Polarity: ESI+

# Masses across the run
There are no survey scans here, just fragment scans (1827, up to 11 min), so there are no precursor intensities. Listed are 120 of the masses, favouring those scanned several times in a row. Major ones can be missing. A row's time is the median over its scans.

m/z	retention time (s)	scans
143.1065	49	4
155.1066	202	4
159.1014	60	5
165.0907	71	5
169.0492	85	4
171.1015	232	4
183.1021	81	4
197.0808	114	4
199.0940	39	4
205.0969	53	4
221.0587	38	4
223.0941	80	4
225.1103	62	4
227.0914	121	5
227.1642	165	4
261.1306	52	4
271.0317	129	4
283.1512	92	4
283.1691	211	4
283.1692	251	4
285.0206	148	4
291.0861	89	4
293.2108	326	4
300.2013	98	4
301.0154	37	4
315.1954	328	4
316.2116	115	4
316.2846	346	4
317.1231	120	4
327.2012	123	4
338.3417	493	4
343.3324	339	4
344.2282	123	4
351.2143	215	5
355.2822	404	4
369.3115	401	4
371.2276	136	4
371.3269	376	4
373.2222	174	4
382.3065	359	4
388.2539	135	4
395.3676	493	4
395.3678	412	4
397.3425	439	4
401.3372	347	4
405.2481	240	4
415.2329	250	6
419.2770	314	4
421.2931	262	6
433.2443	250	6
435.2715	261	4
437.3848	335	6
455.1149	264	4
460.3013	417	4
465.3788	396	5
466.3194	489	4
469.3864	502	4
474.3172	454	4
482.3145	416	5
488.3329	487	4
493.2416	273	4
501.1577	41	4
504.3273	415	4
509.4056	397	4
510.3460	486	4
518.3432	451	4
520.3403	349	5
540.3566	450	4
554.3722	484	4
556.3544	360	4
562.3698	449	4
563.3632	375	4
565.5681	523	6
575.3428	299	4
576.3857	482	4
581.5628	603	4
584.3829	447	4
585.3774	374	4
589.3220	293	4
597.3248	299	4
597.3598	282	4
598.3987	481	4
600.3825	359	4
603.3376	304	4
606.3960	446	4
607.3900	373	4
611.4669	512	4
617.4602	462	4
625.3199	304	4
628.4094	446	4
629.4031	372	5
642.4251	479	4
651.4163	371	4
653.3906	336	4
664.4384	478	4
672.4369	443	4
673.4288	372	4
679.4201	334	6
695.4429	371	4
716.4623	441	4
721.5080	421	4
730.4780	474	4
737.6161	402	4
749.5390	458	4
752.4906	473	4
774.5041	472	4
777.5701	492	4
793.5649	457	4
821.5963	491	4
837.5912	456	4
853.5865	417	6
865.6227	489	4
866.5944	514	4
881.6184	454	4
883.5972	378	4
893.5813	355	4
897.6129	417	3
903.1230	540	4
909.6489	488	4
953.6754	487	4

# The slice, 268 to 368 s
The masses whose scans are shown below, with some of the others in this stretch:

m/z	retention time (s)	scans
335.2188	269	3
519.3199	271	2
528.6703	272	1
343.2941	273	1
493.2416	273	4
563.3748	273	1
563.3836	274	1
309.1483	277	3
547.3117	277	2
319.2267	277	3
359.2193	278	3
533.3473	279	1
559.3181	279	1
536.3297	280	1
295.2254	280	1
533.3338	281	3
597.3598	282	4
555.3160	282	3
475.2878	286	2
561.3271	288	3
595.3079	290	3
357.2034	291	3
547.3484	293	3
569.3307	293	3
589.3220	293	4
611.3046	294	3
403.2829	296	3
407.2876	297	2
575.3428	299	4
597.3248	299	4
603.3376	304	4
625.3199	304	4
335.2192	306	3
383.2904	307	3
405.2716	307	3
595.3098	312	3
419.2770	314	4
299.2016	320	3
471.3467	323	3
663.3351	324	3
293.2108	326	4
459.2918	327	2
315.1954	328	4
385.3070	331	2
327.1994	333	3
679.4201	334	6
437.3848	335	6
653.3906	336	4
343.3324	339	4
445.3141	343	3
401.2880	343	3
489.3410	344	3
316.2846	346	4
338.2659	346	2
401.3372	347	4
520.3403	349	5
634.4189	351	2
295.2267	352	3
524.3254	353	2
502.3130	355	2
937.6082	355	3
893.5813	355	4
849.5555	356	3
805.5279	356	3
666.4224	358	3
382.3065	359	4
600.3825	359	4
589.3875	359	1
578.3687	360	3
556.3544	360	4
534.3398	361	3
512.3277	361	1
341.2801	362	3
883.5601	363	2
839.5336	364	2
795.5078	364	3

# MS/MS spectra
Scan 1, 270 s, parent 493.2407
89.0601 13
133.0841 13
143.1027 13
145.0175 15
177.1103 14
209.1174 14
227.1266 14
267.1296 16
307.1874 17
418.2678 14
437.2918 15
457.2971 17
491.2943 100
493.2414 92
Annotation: Best ion formula, uncertain: C24H38NaO9+. This spectrum alone may not be enough to confirm it. Much of the strong signal is not assigned to this ion.

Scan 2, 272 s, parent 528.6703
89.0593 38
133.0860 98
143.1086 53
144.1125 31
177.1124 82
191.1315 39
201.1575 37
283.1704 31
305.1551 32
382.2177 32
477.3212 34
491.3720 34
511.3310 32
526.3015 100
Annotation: Fragments with one fitting formula: 144.1125 C6H14N3O+, 89.0593 C4H9O2+.

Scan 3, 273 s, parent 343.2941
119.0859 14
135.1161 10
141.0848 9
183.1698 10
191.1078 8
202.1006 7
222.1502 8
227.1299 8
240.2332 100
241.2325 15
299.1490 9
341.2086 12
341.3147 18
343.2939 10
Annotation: The ion is C19H39N2O3+. This scan alone may not settle the call.

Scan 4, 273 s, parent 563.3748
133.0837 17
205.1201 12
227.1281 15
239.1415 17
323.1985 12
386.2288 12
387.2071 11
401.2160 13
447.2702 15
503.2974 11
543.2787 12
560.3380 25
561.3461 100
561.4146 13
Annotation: The ion is C27H56NaO10+. This ion alone may not settle the call.

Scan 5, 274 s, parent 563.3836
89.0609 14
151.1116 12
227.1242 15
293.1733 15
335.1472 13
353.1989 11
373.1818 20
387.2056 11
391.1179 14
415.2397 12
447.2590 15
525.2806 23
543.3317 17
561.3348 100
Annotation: Fragments with one fitting formula: 151.1116 C10H15O+.

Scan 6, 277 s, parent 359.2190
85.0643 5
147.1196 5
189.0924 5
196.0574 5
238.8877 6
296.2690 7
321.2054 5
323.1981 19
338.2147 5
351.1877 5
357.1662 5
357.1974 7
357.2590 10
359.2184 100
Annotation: Best ion formula, uncertain: C20H32NaO4+.

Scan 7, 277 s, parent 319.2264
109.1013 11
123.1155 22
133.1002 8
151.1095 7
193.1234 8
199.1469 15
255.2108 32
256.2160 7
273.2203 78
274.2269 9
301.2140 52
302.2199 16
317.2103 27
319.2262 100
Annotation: Likely formula C20H30O3 ([M+H]+, ion C20H31O3+).
Assigned peaks: 319.2262 = C20H31O3+ (precursor) | 273.2203 = C19H29O+ | 255.2108 = C19H27+ | 199.1469 = C15H19+ | 109.1013 = C8H13+
Chance of each structure for C20H30O3 [M+H]+: Steviol, C=C1CC23CCC4C(C)(C(=O)O)CCCC4(C)C2CCC1(O)C3: 0.18 | 12-Hydroxyabietic acid, CC(C)C1=CC2=CCC3C(C)(C(=O)O)CCCC3(C)C2CC1O: 0.04 | C=CC1(C)C=C2CCC3C(C)(C(=O)O)CCCC3(C)C2CC1O: 0.04 | none of these: 0.74

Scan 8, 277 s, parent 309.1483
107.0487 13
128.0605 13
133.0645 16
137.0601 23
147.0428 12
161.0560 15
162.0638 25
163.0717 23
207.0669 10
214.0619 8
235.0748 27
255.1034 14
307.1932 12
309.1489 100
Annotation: Best ion formula, uncertain: C20H21O3+.

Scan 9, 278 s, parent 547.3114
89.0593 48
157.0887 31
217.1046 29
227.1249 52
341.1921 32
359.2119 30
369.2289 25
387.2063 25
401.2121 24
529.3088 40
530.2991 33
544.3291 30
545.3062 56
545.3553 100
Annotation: Fragments with one fitting formula: 89.0593 C4H9O2+.

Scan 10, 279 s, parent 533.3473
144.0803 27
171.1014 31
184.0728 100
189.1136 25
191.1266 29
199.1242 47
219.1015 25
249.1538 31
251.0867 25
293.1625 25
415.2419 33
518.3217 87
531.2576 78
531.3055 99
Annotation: Fragments with one fitting formula: 171.1014 C9H15O3+, 144.0803 C10H10N+.

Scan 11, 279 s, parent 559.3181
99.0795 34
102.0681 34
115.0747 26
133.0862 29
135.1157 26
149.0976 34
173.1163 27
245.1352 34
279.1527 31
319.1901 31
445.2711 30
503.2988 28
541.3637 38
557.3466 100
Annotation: Not annotated.

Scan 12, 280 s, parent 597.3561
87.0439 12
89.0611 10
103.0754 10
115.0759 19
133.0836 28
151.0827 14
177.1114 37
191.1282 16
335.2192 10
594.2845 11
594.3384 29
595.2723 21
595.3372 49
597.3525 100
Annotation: Fragments with one fitting formula: 115.0759 C6H11O2+, 103.0754 C5H11O2+, 87.0439 C4H7O2+.

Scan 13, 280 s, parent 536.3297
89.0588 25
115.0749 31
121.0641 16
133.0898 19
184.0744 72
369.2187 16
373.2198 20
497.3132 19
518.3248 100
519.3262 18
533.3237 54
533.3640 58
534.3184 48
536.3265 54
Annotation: Fragments with one fitting formula: 89.0588 C4H9O2+.

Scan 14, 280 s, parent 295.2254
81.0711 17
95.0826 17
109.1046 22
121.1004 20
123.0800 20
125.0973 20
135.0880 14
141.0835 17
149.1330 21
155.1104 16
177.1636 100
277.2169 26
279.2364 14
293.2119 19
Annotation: Best ion formula, uncertain: C18H31O3+. This scan alone may not settle the call.

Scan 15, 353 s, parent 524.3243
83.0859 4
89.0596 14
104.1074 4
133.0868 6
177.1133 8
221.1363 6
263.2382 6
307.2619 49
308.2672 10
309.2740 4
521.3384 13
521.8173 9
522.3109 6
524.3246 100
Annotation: Fragments with one fitting formula: 104.1074 C5H14NO+, 89.0596 C4H9O2+, 83.0859 C6H11+.

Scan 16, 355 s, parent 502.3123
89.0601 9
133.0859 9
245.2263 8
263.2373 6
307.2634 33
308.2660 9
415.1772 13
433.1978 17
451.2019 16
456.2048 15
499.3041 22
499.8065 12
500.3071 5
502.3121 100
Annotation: Best ion formula, uncertain: C27H45NNaO6+. This scan alone may not settle the call.

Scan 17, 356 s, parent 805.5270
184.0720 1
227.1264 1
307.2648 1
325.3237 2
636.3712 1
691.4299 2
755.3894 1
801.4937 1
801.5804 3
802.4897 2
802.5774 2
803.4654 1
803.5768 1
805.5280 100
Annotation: Not annotated.

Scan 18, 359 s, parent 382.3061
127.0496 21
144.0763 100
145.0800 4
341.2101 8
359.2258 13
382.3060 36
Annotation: Best ion formula, uncertain: C21H40N3O3+. This scan alone may not settle the call.
Assigned peaks: 382.3060 = C21H40N3O3+ (precursor) | 144.0763 = C5H10N3O2+ | 127.0496 = C5H7N2O2+

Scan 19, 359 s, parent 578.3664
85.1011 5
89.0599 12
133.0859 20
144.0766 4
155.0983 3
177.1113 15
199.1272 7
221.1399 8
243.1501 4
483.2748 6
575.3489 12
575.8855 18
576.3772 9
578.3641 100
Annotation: Fragments with one fitting formula: 144.0766 C5H10N3O2+, 89.0599 C4H9O2+, 85.1011 C6H13+.

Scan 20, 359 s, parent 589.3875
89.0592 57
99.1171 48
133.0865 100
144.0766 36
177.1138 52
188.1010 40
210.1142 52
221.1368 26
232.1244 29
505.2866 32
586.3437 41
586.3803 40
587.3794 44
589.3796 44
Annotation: Fragments with one fitting formula: 144.0766 C5H10N3O2+, 99.1171 C7H15+, 89.0592 C4H9O2+.

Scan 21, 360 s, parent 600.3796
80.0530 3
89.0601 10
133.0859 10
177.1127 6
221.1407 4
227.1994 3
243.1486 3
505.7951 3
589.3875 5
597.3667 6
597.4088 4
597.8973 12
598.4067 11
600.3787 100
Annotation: Fragments with one fitting formula: 89.0601 C4H9O2+.

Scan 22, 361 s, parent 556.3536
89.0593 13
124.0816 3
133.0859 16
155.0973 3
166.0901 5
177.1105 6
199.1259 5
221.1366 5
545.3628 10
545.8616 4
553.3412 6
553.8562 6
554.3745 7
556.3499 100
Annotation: Fragments with one fitting formula: 89.0593 C4H9O2+.

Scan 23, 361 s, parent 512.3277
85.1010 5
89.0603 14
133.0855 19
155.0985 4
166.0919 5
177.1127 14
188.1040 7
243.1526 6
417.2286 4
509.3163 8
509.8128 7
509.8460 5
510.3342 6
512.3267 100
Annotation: Fragments with one fitting formula: 89.0603 C4H9O2+, 85.1010 C6H13+.

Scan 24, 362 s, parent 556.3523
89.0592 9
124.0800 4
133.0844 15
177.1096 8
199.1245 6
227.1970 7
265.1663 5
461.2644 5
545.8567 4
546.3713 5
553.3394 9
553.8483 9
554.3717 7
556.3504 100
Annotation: Fragments with one fitting formula: 89.0592 C4H9O2+.

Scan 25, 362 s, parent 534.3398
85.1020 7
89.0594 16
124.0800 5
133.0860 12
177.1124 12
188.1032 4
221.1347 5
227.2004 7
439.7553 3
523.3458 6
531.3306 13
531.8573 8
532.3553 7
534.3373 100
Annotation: Fragments with one fitting formula: 89.0594 C4H9O2+.

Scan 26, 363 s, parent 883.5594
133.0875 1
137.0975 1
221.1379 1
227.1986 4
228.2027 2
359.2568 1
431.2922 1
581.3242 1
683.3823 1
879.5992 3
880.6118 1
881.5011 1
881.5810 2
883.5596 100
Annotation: Best ion formula, uncertain: C42H84NaO17+. This ion alone may not settle the call.

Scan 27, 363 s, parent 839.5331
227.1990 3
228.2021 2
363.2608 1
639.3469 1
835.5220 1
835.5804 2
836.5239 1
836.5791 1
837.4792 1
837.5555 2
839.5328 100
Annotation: Best ion formula, uncertain: C40H80NaO16+. This ion alone may not settle the call.

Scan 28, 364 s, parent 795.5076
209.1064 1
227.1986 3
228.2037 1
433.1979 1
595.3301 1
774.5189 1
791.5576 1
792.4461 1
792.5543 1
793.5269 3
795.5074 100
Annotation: Best ion formula, uncertain: C38H76NaO15+. This ion alone may not settle the call.

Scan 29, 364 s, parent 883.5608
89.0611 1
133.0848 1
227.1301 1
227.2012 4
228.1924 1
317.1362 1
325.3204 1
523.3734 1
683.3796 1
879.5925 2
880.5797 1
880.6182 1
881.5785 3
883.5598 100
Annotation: Best ion formula, uncertain: C42H84NaO17+. This ion alone may not settle the call.

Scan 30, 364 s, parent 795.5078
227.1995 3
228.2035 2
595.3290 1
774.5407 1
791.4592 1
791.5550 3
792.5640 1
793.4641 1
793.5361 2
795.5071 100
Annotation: The ion is C38H76NaO15+. This ion alone may not settle the call.

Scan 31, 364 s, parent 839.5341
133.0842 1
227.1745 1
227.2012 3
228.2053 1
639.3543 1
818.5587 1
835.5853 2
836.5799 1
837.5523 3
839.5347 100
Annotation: Best ion formula, uncertain: C40H80NaO16+. This ion alone may not settle the call.

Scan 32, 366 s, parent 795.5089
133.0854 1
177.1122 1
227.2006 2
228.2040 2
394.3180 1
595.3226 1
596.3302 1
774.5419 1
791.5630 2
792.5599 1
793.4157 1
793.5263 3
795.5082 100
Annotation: Best ion formula, uncertain: C38H76NaO15+. This ion alone may not settle the call.

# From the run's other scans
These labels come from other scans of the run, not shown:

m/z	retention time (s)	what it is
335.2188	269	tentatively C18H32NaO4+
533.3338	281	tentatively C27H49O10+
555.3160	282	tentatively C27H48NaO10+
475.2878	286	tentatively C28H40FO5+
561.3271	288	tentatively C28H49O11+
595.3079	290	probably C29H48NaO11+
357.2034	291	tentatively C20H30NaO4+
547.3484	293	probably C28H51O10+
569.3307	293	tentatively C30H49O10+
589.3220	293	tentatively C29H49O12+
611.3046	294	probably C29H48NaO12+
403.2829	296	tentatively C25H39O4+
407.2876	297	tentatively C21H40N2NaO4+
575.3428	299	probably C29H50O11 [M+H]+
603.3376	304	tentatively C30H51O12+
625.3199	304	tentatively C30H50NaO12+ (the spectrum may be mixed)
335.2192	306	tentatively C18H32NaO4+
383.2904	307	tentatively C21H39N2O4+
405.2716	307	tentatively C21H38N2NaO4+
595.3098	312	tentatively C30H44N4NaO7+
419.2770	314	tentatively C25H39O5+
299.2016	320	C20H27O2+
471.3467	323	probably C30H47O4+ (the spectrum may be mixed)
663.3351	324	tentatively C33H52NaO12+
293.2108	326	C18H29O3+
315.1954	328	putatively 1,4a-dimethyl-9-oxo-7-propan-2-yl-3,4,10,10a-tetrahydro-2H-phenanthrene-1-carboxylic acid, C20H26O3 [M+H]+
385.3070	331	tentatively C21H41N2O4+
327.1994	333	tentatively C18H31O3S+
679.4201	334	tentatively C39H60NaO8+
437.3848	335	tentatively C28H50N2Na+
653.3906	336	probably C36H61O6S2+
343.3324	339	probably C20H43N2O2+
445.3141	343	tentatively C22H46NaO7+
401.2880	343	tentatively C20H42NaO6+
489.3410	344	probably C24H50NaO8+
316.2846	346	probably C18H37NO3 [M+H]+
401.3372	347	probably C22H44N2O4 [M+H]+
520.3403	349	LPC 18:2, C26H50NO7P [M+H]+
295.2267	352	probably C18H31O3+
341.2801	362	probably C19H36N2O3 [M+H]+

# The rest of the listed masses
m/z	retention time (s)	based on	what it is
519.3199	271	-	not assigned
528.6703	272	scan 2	not assigned
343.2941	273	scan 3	probably C19H39N2O3+
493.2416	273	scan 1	tentatively C24H38NaO9+ (the spectrum may be mixed)
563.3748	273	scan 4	probably C27H56NaO10+
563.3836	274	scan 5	not assigned
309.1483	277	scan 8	tentatively C20H21O3+
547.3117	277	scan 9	not assigned
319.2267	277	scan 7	probably C20H30O3 [M+H]+
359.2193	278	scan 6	tentatively C20H32NaO4+
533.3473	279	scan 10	not assigned
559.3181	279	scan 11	not assigned
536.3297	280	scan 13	not assigned
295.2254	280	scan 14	tentatively C18H31O3+
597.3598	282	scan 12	not assigned
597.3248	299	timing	probably [M+Na]+ of the molecule that gives 575.3428 (C29H50O11)
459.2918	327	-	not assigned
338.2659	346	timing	probably [M+Na]+ of the molecule that gives 316.2846 (C18H37NO3)
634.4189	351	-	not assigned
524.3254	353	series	likely a PEG-type polymer or detergent, in a series 44.026 Da apart in neutral mass
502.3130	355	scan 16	tentatively C27H45NNaO6+, in a PEG-type series, so probably a contaminant
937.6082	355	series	likely a PEG-type polymer or detergent, in a series 44.026 Da apart in neutral mass
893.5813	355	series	likely a PEG-type polymer or detergent, in a series 44.026 Da apart in neutral mass
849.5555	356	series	likely a PEG-type polymer or detergent, in a series 44.026 Da apart in neutral mass
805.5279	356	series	likely a PEG-type polymer or detergent, in a series 44.026 Da apart in neutral mass
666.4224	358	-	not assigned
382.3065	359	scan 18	tentatively C21H40N3O3+
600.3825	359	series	likely a PEG-type polymer or detergent, in a series 44.026 Da apart in neutral mass
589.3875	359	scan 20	not assigned
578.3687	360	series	likely a PEG-type polymer or detergent, in a series 44.026 Da apart in neutral mass
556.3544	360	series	likely a PEG-type polymer or detergent, in a series 44.026 Da apart in neutral mass
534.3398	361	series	likely a PEG-type polymer or detergent, in a series 44.026 Da apart in neutral mass
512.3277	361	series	likely a PEG-type polymer or detergent, in a series 44.026 Da apart in neutral mass
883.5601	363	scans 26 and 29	tentatively C42H84NaO17+, in a PEG-type series, so probably a contaminant
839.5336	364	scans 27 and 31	tentatively C40H80NaO16+, in a PEG-type series, so probably a contaminant
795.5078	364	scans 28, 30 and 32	tentatively C38H76NaO15+, in a PEG-type series, so probably a contaminant

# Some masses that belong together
- At 299 s, 2 masses probably come from one molecule, C29H50O11: 575.3428 [M+H]+ and 597.3248 [M+Na]+.
- At 346 s, 2 masses probably come from one molecule, C18H37NO3: 316.2846 [M+H]+ and 338.2659 [M+Na]+.